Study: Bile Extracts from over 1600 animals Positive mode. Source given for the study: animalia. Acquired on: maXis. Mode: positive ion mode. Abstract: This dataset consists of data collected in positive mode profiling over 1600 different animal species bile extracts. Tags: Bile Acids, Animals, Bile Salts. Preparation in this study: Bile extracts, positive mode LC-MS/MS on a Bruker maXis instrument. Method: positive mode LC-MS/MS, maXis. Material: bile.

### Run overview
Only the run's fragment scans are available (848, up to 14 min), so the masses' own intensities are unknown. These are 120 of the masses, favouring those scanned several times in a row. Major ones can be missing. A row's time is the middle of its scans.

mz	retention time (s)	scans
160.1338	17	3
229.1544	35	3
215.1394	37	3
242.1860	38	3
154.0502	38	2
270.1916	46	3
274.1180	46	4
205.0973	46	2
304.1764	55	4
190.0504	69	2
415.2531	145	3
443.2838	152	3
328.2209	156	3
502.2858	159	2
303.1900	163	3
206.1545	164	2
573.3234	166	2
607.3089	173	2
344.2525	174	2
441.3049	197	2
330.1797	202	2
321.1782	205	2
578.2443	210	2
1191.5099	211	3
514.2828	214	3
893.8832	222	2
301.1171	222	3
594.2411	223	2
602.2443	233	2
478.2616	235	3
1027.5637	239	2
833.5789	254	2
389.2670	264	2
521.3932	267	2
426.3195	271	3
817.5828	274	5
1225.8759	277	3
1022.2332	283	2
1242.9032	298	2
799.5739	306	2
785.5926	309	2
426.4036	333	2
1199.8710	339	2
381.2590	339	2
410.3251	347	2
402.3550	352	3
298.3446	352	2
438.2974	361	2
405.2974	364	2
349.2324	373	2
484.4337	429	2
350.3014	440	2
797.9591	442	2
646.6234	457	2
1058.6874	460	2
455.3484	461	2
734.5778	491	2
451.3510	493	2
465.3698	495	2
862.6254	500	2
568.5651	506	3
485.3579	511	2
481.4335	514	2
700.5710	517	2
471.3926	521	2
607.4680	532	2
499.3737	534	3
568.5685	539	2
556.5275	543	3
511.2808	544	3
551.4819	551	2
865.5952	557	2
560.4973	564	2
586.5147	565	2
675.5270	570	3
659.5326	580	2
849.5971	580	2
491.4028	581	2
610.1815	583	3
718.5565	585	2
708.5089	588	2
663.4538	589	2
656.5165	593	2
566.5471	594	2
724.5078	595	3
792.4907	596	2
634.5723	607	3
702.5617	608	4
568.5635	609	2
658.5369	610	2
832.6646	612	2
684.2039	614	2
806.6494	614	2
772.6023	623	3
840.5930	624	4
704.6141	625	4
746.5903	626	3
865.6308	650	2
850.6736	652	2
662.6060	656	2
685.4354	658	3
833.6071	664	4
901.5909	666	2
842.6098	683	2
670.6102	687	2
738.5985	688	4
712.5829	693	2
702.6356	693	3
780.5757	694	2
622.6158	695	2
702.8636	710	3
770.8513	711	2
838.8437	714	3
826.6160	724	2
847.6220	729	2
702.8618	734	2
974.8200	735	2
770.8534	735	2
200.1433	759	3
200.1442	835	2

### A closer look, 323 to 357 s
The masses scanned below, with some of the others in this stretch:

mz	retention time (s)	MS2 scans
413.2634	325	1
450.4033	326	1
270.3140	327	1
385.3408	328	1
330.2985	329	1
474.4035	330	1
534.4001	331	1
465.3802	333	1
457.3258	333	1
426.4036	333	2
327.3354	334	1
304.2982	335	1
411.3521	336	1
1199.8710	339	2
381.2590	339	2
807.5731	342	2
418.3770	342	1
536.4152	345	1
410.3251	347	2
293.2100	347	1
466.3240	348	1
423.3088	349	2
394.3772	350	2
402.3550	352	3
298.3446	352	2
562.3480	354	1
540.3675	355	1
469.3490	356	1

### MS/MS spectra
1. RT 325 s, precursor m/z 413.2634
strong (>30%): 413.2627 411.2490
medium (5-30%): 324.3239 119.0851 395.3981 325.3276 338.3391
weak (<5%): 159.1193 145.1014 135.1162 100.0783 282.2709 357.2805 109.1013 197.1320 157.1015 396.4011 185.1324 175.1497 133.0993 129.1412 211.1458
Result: Composition C24H38NaO4+; not identified further. This scan alone may not settle the call.

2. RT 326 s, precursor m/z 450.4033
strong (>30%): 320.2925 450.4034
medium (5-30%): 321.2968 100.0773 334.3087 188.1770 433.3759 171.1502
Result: Likely formula C27H51N3O2 ([M+H]+, ion C27H52N3O2+).

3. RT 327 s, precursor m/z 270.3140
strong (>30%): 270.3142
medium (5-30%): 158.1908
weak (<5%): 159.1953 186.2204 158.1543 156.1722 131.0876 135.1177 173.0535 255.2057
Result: Low-mass fragments fit 158.1908 C10H24N+. Ranked ion formulas (unconfirmed): C18H40N+, score 0.32.

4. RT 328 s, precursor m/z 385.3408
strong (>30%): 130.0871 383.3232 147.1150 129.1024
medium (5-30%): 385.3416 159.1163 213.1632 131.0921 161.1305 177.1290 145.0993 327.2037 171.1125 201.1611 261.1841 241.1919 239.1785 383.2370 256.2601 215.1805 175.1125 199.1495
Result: Likely formula C22H44N2O3 ([M+H]+, ion C22H45N2O3+).
Candidates for C22H44N2O3 [M+H]+, with the chance of each: 2-amino-6-(hexadecanoylamino)hexanoic acid, CCCCCCCCCCCCCCCC(=O)NCCCCC(N)C(=O)O, p=21%; Lys-C16:0, CCCCCCCCCCCCCCCC(=O)NC(CCCCN)C(=O)O, p=15%; none of these, p=64%

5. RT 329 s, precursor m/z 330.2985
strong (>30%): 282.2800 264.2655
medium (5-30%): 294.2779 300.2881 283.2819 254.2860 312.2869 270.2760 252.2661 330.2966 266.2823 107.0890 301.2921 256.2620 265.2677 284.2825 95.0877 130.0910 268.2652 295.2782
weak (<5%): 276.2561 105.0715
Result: Neutral losses: CH2O to 300.2881, 2 H2O to 294.2779, CH2O2 + H2O to 266.2823.

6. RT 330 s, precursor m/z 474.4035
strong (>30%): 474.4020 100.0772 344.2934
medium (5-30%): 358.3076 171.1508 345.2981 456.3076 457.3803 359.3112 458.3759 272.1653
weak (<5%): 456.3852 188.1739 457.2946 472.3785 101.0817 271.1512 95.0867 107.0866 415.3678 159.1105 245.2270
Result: Neutral losses: NH3 to 457.3803. Low-mass fragments fit 171.1508 C9H19N2O+, 107.0866 C8H11+, 100.0772 C5H10NO+, 95.0867 C7H11+. Ranked ion formulas (unconfirmed): C29H52N3O2+, score 0.87.

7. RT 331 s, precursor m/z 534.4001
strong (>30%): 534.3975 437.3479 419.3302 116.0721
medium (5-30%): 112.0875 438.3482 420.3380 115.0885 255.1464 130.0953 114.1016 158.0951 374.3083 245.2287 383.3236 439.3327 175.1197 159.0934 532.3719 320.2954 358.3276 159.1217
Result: Low-mass fragments fit 116.0721 C5H10NO2+, 114.1016 C5H12N3+.

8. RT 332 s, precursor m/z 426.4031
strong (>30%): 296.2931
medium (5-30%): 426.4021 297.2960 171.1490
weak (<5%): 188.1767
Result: Ranked ion formulas (unconfirmed): C25H52N3O2+, score 0.75. The first would be C25H51N3O2 as [M+H]+.

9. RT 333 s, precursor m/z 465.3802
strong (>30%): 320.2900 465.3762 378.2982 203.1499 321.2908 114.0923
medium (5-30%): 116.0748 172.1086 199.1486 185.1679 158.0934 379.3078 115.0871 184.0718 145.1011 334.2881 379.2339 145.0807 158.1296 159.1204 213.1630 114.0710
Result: Low-mass fragments fit 115.0871 C5H11N2O+. Ranked ion formulas (unconfirmed): C26H49N4O3+, score 0.10.

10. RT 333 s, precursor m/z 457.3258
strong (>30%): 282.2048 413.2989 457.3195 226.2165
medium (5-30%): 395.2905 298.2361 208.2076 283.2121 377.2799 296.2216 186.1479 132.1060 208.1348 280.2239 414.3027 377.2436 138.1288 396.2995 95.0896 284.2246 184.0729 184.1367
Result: Low-mass fragments fit 138.1288 C9H16N+. Ranked ion formulas (unconfirmed): C24H45N2O6+, score 0.24.

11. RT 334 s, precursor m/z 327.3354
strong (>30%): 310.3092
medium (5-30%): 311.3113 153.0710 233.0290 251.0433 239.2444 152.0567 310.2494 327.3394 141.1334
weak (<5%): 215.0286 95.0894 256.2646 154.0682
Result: Likely formula C20H42N2O ([M+H]+, ion C20H43N2O+).
Candidates for C20H42N2O [M+H]+, with the chance of each: N-(2-aminoethyl)octadecanamide, CCCCCCCCCCCCCCCCCC(=O)NCCN, p=20%; palmitoylputrescine, CCCCCCCCCCCCCCCC(=O)NCCCCN, p=8%; none of these, p=72%

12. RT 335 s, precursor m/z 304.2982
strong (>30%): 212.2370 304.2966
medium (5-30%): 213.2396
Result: Ranked ion formulas (unconfirmed): C21H38N+, score 0.79.

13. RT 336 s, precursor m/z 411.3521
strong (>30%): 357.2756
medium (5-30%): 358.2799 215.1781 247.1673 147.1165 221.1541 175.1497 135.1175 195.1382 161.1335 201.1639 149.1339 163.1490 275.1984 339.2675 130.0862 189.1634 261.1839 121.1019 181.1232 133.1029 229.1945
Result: Low-mass fragments fit 163.1490 C12H19+, 161.1335 C12H17+, 149.1339 C11H17+, 135.1175 C10H15+, 121.1019 C9H13+.

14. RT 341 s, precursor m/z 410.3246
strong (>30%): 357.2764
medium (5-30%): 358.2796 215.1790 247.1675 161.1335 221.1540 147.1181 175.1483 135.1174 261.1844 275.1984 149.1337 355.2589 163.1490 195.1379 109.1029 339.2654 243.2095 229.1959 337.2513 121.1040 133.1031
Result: Composition C24H44NO4+; not identified further. Class: Steroids and steroid derivatives.
Candidates for C24H40O4 [M+NH4]+, with the chance of each: Deoxycholic acid, CC(CCC(=O)O)C1CCC2C3CCC4CC(O)CCC4(C)C3CC(O)C12C, p=11%; none of these, p=89%

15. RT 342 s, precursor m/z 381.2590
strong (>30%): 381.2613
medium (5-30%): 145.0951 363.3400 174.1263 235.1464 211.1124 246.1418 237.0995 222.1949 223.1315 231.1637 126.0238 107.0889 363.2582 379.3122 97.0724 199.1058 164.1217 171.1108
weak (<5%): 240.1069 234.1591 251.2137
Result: Tentative composition C20H38NaO5+. Another ion of the same compound would help confirm this.

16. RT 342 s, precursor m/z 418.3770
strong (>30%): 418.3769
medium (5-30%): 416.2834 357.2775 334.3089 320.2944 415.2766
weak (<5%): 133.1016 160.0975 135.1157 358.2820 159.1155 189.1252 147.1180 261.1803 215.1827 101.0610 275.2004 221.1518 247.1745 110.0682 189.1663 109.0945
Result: Low-mass fragments fit 147.1180 C11H15+, 133.1016 C10H13+, 101.0610 C5H9O2+.

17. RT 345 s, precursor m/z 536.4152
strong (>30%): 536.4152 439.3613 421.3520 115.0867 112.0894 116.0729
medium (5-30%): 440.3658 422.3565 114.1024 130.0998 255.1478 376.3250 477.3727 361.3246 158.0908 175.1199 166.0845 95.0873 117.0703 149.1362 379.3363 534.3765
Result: Low-mass fragments fit 117.0703 C9H9+, 115.0867 C5H11N2O+.

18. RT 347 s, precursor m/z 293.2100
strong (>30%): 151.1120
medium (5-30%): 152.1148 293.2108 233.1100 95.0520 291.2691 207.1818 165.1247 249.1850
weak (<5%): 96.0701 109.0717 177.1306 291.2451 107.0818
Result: Tentative composition C18H29O3+.

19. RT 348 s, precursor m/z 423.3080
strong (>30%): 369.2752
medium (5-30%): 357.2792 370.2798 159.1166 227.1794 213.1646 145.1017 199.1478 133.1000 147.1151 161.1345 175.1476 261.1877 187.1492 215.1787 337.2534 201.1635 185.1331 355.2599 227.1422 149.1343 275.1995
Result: Likely formula C25H42O5 ([M+H]+, ion C25H43O5+). Class: Steroids and steroid derivatives.

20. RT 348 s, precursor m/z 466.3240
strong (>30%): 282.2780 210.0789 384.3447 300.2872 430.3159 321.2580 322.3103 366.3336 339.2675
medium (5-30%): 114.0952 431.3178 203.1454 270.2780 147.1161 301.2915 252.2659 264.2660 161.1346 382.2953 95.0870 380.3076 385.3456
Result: Low-mass fragments fit 95.0870 C7H11+. Ranked ion formulas (unconfirmed): C23H49NO6P+, score 0.08.

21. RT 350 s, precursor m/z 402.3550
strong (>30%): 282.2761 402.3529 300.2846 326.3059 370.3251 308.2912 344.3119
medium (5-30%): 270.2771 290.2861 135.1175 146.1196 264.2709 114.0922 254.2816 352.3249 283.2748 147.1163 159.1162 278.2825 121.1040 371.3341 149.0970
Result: Low-mass fragments fit 135.1175 C10H15+.

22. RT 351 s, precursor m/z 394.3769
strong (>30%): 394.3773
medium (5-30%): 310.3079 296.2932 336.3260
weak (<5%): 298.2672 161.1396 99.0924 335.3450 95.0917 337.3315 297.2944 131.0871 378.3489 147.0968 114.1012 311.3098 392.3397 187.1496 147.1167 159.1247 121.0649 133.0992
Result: Low-mass fragments fit 161.1396 C6H17N4O+, 114.1012 C5H12N3+, 99.0924 C5H11N2+. Ranked ion formulas (unconfirmed): C24H48N3O+, score 0.23.

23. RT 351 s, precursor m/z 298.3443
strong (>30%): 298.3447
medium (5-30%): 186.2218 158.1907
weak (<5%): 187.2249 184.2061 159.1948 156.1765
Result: Composition C20H44N+; not identified further. Class: Organonitrogen compounds.

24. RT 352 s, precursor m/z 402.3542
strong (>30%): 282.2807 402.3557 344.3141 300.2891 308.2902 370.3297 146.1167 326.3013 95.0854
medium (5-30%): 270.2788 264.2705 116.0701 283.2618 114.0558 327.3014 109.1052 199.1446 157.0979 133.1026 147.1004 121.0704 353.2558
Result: Neutral losses: CH4O to 370.3297. Low-mass fragments fit 116.0701 C5H10NO2+, 114.0558 C5H8NO2+. Ranked ion formulas (unconfirmed): C23H48NO4+, score 0.72.

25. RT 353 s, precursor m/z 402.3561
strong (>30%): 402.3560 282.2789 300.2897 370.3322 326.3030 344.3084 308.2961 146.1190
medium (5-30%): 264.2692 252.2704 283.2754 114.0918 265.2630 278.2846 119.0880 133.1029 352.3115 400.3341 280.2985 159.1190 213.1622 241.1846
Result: Neutral losses: CH4O to 370.3322. A weak lead: Cer 23:0;O3, C23H47NO4, [M+H]+.

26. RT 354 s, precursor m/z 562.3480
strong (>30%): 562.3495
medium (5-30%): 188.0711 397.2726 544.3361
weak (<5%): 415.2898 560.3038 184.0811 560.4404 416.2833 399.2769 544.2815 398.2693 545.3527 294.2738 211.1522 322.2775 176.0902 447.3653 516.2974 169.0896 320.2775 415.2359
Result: Neutral losses: H2O to 544.3361. Tentatively Phe-DCA, CC(CCC(=O)NC(Cc1ccccc1)C(=O)O)C1CCC2C3CCC4CC(O)CCC4(C)C3CC(O)C12C or a related isomer (C33H49NO5, [M+Na]+).
Candidates for C33H49NO5 [M+Na]+, with the chance of each: Phe-DCA, CC(CCC(=O)NC(Cc1ccccc1)C(=O)O)C1CCC2C3CCC4CC(O)CCC4(C)C3CC(O)C12C, p=22%; Phenylalanine conjugated chenodeoxycholic acid, CC(CCC(=O)NC(Cc1ccccc1)C(=O)O)C1CCC2C3C(O)CC4CC(O)CCC4(C)C3CCC12C, p=5%; COC(=O)C(NC(=O)CCC(C)C1CCC2C3CCC4CC(O)CCC4(C)C3CC(O)C12C)c1ccccc1, p=4%; none of these, p=69%

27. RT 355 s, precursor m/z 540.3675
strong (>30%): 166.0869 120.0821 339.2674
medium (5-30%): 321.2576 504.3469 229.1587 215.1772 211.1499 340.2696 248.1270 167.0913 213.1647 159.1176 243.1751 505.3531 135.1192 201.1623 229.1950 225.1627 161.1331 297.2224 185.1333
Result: Comes out with scan 26, and together they fit one molecule, C33H49NO5, as [M+Na]+ there and [M+H]+ here. [M+H]+, C33H49NO5, CC(CCC(=O)NC(Cc1ccccc1)C(=O)O)C1CCC2C3CCC4CC(O)CCC4(C)C3CC(O)C12C, Phe-DCA [level 2] The spectrum does not separate it from Phe-HDCA (CC(CCC(=O)NC(Cc1ccccc1)C(=O)O)C1CCC2C3CC(O)C4CC(O)CCC4(C)C3CCC12C).

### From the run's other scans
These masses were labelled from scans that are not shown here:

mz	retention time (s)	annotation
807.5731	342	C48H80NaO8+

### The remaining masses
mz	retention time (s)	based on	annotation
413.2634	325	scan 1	probably C24H38NaO4+
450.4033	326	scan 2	probably C27H51N3O2 [M+H]+
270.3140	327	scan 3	not assigned
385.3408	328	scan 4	probably C22H44N2O3 [M+H]+
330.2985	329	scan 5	not assigned
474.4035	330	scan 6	not assigned
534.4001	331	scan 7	not assigned
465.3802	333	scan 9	not assigned
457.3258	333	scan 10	not assigned
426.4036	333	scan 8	not assigned
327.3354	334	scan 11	probably C20H42N2O [M+H]+
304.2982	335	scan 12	not assigned
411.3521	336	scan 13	not assigned
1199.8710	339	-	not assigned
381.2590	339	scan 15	tentatively C20H38NaO5+
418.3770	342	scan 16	not assigned
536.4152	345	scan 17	not assigned
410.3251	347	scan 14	C24H44NO4+
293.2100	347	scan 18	tentatively C18H29O3+
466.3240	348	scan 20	not assigned
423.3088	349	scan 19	probably C25H42O5 [M+H]+
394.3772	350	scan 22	not assigned
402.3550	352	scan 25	tentatively Cer 23:0;O3, C23H47NO4 [M+H]+
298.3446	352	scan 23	C20H44N+
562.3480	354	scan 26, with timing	probably [M+Na]+ of the molecule that gives 540.3675 (putatively Phe-DCA or an isomer)
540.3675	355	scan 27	putatively Phe-DCA or an isomer, C33H49NO5 [M+H]+
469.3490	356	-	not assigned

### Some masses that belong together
- At 355 s, 2 masses probably come from one molecule, putatively Phe-DCA or an isomer (C33H49NO5): 540.3675 [M+H]+ and 562.3480 [M+Na]+.